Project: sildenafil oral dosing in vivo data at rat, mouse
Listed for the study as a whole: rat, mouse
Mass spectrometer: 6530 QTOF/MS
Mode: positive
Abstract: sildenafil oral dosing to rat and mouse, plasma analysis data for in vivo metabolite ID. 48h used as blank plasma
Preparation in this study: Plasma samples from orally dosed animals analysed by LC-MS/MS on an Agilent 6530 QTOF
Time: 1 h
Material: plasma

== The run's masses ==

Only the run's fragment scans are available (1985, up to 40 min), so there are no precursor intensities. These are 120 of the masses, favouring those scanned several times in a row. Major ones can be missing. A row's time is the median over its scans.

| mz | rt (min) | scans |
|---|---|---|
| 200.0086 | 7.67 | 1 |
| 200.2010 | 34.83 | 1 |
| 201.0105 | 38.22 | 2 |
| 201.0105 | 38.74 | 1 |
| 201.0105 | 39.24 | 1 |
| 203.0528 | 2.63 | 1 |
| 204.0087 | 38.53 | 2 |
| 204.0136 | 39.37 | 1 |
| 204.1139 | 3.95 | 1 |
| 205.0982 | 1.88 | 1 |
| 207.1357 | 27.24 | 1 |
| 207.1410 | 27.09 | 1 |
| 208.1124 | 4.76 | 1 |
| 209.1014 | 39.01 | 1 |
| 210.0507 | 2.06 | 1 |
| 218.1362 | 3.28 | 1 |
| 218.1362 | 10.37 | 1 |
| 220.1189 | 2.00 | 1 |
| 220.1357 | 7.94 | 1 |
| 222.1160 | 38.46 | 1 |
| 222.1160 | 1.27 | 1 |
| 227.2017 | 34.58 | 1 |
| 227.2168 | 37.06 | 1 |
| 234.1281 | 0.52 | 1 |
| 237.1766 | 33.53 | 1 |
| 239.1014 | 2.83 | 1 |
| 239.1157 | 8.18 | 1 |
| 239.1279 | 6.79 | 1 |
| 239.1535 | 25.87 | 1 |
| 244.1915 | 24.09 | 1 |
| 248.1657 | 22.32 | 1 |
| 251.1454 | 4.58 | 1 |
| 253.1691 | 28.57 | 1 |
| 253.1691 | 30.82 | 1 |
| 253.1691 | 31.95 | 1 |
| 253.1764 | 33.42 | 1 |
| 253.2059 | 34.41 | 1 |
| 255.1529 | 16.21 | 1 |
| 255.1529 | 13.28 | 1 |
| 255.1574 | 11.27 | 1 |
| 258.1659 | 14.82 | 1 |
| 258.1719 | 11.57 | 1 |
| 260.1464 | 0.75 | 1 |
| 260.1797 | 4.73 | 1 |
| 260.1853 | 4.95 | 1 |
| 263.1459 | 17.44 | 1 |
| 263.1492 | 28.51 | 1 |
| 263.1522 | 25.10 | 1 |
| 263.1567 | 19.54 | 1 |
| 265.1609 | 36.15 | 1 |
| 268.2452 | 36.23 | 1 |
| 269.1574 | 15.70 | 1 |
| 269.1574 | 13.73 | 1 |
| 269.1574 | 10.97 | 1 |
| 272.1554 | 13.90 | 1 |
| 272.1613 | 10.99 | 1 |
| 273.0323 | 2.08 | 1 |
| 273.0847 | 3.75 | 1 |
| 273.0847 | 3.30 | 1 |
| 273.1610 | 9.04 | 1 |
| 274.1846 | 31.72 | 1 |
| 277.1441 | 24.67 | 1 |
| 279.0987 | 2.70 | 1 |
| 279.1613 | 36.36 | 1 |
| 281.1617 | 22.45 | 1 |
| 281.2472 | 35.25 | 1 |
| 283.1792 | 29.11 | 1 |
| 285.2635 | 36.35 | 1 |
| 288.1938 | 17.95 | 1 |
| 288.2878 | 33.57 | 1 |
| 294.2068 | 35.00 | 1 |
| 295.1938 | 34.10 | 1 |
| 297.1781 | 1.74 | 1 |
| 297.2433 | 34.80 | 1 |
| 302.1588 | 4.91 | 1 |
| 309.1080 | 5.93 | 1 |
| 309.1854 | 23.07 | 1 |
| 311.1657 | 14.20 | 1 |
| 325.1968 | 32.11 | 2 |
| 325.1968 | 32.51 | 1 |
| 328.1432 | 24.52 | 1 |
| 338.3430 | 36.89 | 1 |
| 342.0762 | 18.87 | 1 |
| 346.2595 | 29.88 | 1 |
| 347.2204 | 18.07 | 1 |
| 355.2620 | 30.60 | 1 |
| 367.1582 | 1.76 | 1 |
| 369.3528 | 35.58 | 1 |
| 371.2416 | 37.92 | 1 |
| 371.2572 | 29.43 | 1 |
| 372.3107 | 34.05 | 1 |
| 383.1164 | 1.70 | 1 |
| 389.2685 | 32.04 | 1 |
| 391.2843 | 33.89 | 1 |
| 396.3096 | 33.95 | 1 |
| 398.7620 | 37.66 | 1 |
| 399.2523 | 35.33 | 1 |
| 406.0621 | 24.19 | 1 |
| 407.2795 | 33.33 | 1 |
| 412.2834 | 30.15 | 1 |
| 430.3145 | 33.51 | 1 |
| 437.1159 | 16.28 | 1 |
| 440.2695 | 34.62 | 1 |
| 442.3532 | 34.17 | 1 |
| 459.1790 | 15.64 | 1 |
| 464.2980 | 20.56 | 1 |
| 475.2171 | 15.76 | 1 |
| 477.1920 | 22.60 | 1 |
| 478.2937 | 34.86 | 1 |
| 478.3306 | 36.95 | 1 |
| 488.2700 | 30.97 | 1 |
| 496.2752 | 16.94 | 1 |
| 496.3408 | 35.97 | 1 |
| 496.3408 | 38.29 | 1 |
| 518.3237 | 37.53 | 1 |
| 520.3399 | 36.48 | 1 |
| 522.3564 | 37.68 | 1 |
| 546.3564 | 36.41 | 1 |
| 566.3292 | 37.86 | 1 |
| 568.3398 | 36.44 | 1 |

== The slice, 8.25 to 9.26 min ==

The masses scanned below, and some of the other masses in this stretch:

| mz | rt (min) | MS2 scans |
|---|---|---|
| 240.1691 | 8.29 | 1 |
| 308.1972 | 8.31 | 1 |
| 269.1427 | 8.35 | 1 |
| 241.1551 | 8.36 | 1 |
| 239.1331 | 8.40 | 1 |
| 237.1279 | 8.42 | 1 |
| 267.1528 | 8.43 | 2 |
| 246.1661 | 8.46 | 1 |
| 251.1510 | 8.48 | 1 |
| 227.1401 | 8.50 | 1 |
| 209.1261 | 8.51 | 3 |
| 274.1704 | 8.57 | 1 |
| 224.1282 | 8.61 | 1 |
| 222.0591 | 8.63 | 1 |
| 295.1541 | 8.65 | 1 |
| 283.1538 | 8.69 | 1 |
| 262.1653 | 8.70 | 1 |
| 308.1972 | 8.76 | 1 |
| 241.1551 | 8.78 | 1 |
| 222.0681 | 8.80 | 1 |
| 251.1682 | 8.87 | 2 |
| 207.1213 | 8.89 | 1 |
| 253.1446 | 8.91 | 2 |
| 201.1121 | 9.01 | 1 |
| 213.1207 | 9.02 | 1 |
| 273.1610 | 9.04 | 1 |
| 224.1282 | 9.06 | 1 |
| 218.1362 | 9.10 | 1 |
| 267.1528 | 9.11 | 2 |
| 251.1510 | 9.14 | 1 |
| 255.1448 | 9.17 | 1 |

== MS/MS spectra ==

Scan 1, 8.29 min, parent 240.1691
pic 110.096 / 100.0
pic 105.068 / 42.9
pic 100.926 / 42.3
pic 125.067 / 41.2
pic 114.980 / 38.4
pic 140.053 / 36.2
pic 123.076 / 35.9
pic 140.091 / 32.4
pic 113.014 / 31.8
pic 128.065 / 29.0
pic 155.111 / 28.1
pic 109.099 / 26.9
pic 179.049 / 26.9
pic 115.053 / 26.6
Unknown.

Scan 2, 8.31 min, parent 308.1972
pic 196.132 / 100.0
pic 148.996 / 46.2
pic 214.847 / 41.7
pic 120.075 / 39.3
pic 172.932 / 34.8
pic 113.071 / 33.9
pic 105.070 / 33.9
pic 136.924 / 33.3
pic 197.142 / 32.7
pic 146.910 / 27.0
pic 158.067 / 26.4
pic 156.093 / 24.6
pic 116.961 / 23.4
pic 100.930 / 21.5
Low-mass fragments fit 113.071 C5H9N2O+, 105.070 C8H9+.

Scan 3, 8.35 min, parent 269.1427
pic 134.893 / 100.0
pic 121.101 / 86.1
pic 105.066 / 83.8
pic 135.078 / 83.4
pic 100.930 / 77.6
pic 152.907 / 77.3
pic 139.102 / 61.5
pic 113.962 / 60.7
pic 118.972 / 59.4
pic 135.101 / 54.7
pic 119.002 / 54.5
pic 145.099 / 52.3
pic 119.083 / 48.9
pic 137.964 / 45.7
Low-mass fragments fit 121.101 C9H13+.

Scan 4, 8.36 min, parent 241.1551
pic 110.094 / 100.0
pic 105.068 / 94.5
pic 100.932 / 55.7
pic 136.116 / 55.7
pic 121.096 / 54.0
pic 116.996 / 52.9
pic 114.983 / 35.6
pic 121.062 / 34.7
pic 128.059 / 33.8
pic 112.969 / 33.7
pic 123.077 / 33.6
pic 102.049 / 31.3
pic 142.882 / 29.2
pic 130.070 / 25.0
Best ion formula, uncertain: C12H21N2O3+. Much of the strong signal is not assigned to this ion.

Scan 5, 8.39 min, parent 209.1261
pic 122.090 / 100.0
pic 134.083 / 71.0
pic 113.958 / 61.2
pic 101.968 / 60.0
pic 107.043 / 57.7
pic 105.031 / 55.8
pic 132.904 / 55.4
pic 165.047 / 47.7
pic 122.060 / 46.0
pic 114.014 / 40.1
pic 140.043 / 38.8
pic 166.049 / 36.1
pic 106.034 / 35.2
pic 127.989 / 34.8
Low-mass fragments fit 122.060 C7H8NO+.

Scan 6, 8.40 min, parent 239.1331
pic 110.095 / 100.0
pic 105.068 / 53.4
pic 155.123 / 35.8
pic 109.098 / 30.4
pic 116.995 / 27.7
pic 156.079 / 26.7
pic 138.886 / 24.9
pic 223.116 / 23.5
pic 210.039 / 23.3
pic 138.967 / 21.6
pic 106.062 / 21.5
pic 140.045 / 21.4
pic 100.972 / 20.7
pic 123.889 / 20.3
No annotation.

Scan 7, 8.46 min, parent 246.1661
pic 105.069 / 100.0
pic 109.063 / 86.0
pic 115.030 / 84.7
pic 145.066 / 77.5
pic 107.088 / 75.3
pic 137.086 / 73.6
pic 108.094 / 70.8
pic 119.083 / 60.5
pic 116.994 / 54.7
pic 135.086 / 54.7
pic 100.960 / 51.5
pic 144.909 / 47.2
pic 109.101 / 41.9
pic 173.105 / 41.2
No annotation.

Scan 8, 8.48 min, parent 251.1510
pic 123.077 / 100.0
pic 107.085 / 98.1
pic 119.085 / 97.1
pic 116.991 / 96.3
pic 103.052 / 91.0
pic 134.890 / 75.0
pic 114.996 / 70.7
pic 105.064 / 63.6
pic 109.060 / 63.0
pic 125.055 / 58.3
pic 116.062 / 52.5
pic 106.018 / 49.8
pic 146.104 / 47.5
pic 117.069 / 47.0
Low-mass fragments fit 119.085 C9H11+, 107.085 C8H11+.

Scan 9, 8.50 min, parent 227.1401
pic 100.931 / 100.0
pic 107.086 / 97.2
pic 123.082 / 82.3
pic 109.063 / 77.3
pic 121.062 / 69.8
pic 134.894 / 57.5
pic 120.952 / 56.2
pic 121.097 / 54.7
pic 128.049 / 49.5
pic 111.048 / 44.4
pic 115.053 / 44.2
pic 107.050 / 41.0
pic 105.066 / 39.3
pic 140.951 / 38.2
Low-mass fragments fit 121.097 C4H13N2O2+, 107.050 C7H7O+, 105.066 C3H9N2O2+.

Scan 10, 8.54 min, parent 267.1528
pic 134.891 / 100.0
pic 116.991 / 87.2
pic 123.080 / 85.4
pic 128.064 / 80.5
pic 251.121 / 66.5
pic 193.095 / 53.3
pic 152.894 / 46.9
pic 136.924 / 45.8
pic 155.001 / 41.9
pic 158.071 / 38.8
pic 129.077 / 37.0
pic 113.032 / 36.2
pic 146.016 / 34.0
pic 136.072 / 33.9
Not annotated.

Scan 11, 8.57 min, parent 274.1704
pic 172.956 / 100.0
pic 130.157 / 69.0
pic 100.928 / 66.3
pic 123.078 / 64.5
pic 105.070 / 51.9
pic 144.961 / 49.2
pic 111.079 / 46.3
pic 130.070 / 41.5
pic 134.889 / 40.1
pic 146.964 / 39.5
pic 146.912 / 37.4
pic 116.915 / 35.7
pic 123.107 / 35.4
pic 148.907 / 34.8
Not annotated.

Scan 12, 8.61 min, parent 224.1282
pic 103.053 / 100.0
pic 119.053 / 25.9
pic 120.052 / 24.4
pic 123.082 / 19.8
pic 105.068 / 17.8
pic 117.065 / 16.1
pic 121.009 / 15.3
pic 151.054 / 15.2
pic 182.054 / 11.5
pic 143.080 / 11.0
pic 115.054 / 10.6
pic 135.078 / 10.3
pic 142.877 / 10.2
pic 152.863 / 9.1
Best ion formula, uncertain: C12H18NO3+. A better scan would help confirm this. Much of the strong signal is not assigned to this ion.

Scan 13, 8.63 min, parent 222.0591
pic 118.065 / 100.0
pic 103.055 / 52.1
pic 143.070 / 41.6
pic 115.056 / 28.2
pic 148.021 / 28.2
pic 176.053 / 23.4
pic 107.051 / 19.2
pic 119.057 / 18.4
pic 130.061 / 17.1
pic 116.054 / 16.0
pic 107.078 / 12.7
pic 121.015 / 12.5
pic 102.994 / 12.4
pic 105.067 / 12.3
C11H12NO2S+; most likely C11H11NO2S as [M+H]+. No structure assigned.
Chance of each structure for C11H11NO2S [M+H]+: 3-(1H-indol-3-yl)-2-sulfanylpropanoic acid, O=C(O)C(S)Cc1c[nH]c2ccccc12 (0.15); other (0.85)
Peak formulas, by exact mass: 103.055 C8H7+ (C3H5NO2S lost); 118.065 C8H8N+ (C3H4O2S lost); 148.021 C8H6NS+ (C3H6O2 lost); 176.053 C10H10NS+ (CH2O2 lost)

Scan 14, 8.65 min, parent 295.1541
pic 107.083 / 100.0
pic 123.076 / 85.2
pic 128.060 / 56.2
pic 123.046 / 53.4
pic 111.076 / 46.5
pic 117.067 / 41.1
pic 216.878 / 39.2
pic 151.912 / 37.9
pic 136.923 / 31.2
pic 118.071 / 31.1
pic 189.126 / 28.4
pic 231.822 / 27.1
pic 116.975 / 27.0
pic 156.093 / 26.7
Unassigned.

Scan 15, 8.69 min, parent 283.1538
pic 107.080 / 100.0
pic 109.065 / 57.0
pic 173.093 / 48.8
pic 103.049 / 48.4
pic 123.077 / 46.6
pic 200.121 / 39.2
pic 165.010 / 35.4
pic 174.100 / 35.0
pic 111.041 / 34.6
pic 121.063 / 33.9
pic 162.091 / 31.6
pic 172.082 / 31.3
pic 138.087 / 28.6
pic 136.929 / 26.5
Best ion formula, uncertain: C15H23O5+. A better scan would help confirm this. Much of the strong signal is not assigned to this ion.

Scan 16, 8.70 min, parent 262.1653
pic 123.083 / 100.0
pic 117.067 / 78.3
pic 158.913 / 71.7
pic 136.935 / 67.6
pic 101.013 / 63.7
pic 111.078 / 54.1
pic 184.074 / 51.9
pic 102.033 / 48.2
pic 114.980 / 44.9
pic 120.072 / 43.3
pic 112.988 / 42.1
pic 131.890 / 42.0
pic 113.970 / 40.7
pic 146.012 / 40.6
No annotation.

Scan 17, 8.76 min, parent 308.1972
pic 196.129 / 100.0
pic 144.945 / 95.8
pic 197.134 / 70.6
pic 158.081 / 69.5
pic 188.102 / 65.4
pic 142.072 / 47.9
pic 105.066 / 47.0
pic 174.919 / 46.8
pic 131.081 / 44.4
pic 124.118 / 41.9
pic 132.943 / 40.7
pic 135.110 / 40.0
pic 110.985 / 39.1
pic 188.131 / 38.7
Low-mass fragments fit 158.081 C7H12NO3+, 131.081 C5H11N2O2+, 105.066 C3H9N2O2+.

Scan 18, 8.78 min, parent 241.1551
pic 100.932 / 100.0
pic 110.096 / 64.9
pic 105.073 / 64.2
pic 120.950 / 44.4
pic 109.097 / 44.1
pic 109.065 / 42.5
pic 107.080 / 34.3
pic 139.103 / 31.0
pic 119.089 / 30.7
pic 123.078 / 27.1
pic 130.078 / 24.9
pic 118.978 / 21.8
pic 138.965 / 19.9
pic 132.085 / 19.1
Best ion formula, uncertain: C12H21N2O3+. Much of the strong signal is not assigned to this ion.

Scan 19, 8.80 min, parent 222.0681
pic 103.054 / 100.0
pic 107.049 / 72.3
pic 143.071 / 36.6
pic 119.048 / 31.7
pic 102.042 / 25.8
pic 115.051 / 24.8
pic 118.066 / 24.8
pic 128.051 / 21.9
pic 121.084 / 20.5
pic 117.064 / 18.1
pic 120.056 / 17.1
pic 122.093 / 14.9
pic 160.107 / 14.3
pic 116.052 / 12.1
Low-mass fragments fit 118.066 C8H8N+.

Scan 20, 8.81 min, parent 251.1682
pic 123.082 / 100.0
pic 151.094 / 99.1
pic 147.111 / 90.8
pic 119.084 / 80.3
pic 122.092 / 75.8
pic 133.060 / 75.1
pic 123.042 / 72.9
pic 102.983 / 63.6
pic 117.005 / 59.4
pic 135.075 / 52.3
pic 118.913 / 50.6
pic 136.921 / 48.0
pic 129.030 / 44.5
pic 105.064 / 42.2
Unassigned.

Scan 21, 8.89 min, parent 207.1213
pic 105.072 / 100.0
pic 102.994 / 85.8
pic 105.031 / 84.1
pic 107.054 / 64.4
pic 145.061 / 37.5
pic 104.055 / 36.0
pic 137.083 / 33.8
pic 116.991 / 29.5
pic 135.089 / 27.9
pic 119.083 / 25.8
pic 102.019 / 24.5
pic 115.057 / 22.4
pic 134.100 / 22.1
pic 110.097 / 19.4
Unknown.

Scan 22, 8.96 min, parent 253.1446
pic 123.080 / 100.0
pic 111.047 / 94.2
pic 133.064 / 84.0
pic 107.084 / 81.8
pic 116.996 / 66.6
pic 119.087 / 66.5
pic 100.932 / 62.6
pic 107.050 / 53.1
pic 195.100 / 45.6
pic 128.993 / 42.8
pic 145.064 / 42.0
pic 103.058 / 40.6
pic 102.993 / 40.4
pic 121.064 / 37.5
No annotation.

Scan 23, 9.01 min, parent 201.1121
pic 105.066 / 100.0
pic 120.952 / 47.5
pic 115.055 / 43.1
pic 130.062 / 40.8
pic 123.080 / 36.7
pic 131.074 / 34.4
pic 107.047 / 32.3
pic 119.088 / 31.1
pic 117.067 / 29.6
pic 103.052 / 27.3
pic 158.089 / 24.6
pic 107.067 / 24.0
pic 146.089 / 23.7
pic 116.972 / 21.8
Best ion formula, uncertain: C10H17O4+. A better scan would help confirm this. Much of the strong signal is not assigned to this ion.

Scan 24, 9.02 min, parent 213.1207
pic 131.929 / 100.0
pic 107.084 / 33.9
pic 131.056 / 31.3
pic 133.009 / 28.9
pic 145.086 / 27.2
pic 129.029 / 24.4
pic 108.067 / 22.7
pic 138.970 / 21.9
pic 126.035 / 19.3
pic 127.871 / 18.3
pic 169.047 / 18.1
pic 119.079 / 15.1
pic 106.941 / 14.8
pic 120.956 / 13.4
Low-mass fragments fit 145.086 C7H13O3+.

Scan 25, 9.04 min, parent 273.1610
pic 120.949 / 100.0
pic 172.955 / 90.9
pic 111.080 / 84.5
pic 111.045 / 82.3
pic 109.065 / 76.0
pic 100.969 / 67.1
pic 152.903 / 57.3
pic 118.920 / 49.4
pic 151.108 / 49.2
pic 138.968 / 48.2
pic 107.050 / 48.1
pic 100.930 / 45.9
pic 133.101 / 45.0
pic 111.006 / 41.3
Low-mass fragments fit 151.108 C5H15N2O3+, 111.080 C7H11O+, 109.065 C7H9O+.

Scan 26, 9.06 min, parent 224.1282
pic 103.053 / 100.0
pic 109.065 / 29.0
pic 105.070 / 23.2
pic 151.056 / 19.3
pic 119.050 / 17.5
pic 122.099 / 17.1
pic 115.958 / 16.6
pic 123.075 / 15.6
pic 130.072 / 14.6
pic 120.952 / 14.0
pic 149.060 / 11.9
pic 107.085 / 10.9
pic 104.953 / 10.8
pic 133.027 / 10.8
Best ion formula, uncertain: C12H18NO3+.

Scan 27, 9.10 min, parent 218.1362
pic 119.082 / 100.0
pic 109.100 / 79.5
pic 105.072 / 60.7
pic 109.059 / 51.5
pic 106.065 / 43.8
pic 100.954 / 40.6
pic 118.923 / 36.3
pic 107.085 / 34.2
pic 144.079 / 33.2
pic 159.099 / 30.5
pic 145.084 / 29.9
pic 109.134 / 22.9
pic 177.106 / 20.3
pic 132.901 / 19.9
Not annotated.

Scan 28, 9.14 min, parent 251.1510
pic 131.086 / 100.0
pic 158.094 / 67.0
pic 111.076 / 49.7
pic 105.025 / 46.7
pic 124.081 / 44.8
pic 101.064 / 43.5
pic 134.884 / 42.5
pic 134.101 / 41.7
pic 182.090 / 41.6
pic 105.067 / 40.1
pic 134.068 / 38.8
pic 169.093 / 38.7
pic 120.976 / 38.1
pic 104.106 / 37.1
Low-mass fragments fit 131.086 C10H11+.

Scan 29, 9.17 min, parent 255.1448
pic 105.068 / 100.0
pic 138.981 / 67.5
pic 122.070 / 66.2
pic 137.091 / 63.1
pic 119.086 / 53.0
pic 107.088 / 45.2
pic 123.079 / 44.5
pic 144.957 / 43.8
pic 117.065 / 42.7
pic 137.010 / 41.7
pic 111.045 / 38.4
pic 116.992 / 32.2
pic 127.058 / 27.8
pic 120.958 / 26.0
Unassigned.

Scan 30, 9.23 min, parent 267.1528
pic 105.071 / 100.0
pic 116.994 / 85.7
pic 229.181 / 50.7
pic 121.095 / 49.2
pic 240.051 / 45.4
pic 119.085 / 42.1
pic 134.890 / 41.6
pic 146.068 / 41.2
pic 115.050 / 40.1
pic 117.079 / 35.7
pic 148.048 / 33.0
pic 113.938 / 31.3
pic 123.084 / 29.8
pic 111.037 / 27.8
Losses from the precursor: C6H10O4 to 121.095.

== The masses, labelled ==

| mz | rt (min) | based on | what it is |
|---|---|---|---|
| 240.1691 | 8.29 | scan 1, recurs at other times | no label (perhaps background, or a peak's tail) |
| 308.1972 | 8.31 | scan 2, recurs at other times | no label (perhaps background, or a peak's tail) |
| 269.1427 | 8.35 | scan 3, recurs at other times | no label (perhaps background, or a peak's tail) |
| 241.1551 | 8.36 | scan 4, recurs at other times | tentatively C12H21N2O3+ (the spectrum may be mixed) (perhaps background, or a peak's tail) |
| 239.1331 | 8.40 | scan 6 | no label |
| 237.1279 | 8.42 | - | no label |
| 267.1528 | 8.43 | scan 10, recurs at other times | no label (perhaps background, or a peak's tail) |
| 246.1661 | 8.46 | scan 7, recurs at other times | no label (perhaps background, or a peak's tail) |
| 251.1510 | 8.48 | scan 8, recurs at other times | no label (perhaps background, or a peak's tail) |
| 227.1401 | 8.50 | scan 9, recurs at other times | no label (perhaps background, or a peak's tail) |
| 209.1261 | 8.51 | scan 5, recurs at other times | no label (perhaps background, or a peak's tail) |
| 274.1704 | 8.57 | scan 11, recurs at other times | no label (perhaps background, or a peak's tail) |
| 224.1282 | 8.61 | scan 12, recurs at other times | tentatively C12H18NO3+ (the spectrum may be mixed) (perhaps background, or a peak's tail) |
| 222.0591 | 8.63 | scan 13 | probably C11H11NO2S [M+H]+ |
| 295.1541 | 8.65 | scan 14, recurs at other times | no label (perhaps background, or a peak's tail) |
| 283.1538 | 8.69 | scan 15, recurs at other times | tentatively C15H23O5+ (the spectrum may be mixed) (perhaps background, or a peak's tail) |
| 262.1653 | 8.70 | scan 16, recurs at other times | no label (perhaps background, or a peak's tail) |
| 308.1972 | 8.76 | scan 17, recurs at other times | no label (perhaps background, or a peak's tail) |
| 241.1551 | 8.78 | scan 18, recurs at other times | tentatively C12H21N2O3+ (the spectrum may be mixed) (perhaps background, or a peak's tail) |
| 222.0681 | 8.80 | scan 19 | no label |
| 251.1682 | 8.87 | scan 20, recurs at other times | no label (perhaps background, or a peak's tail) |
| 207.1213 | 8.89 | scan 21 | no label |
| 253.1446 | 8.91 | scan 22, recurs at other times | no label (perhaps background, or a peak's tail) |
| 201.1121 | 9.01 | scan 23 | tentatively C10H17O4+ (the spectrum may be mixed) |
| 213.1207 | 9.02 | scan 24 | no label |
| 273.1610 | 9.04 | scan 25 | no label |
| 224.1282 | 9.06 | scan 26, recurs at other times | tentatively C12H18NO3+ (perhaps background, or a peak's tail) |
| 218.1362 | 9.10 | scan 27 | no label |
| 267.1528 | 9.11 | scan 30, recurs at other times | no label (perhaps background, or a peak's tail) |
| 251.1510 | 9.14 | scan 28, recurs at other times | no label (perhaps background, or a peak's tail) |
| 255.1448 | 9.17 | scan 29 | no label |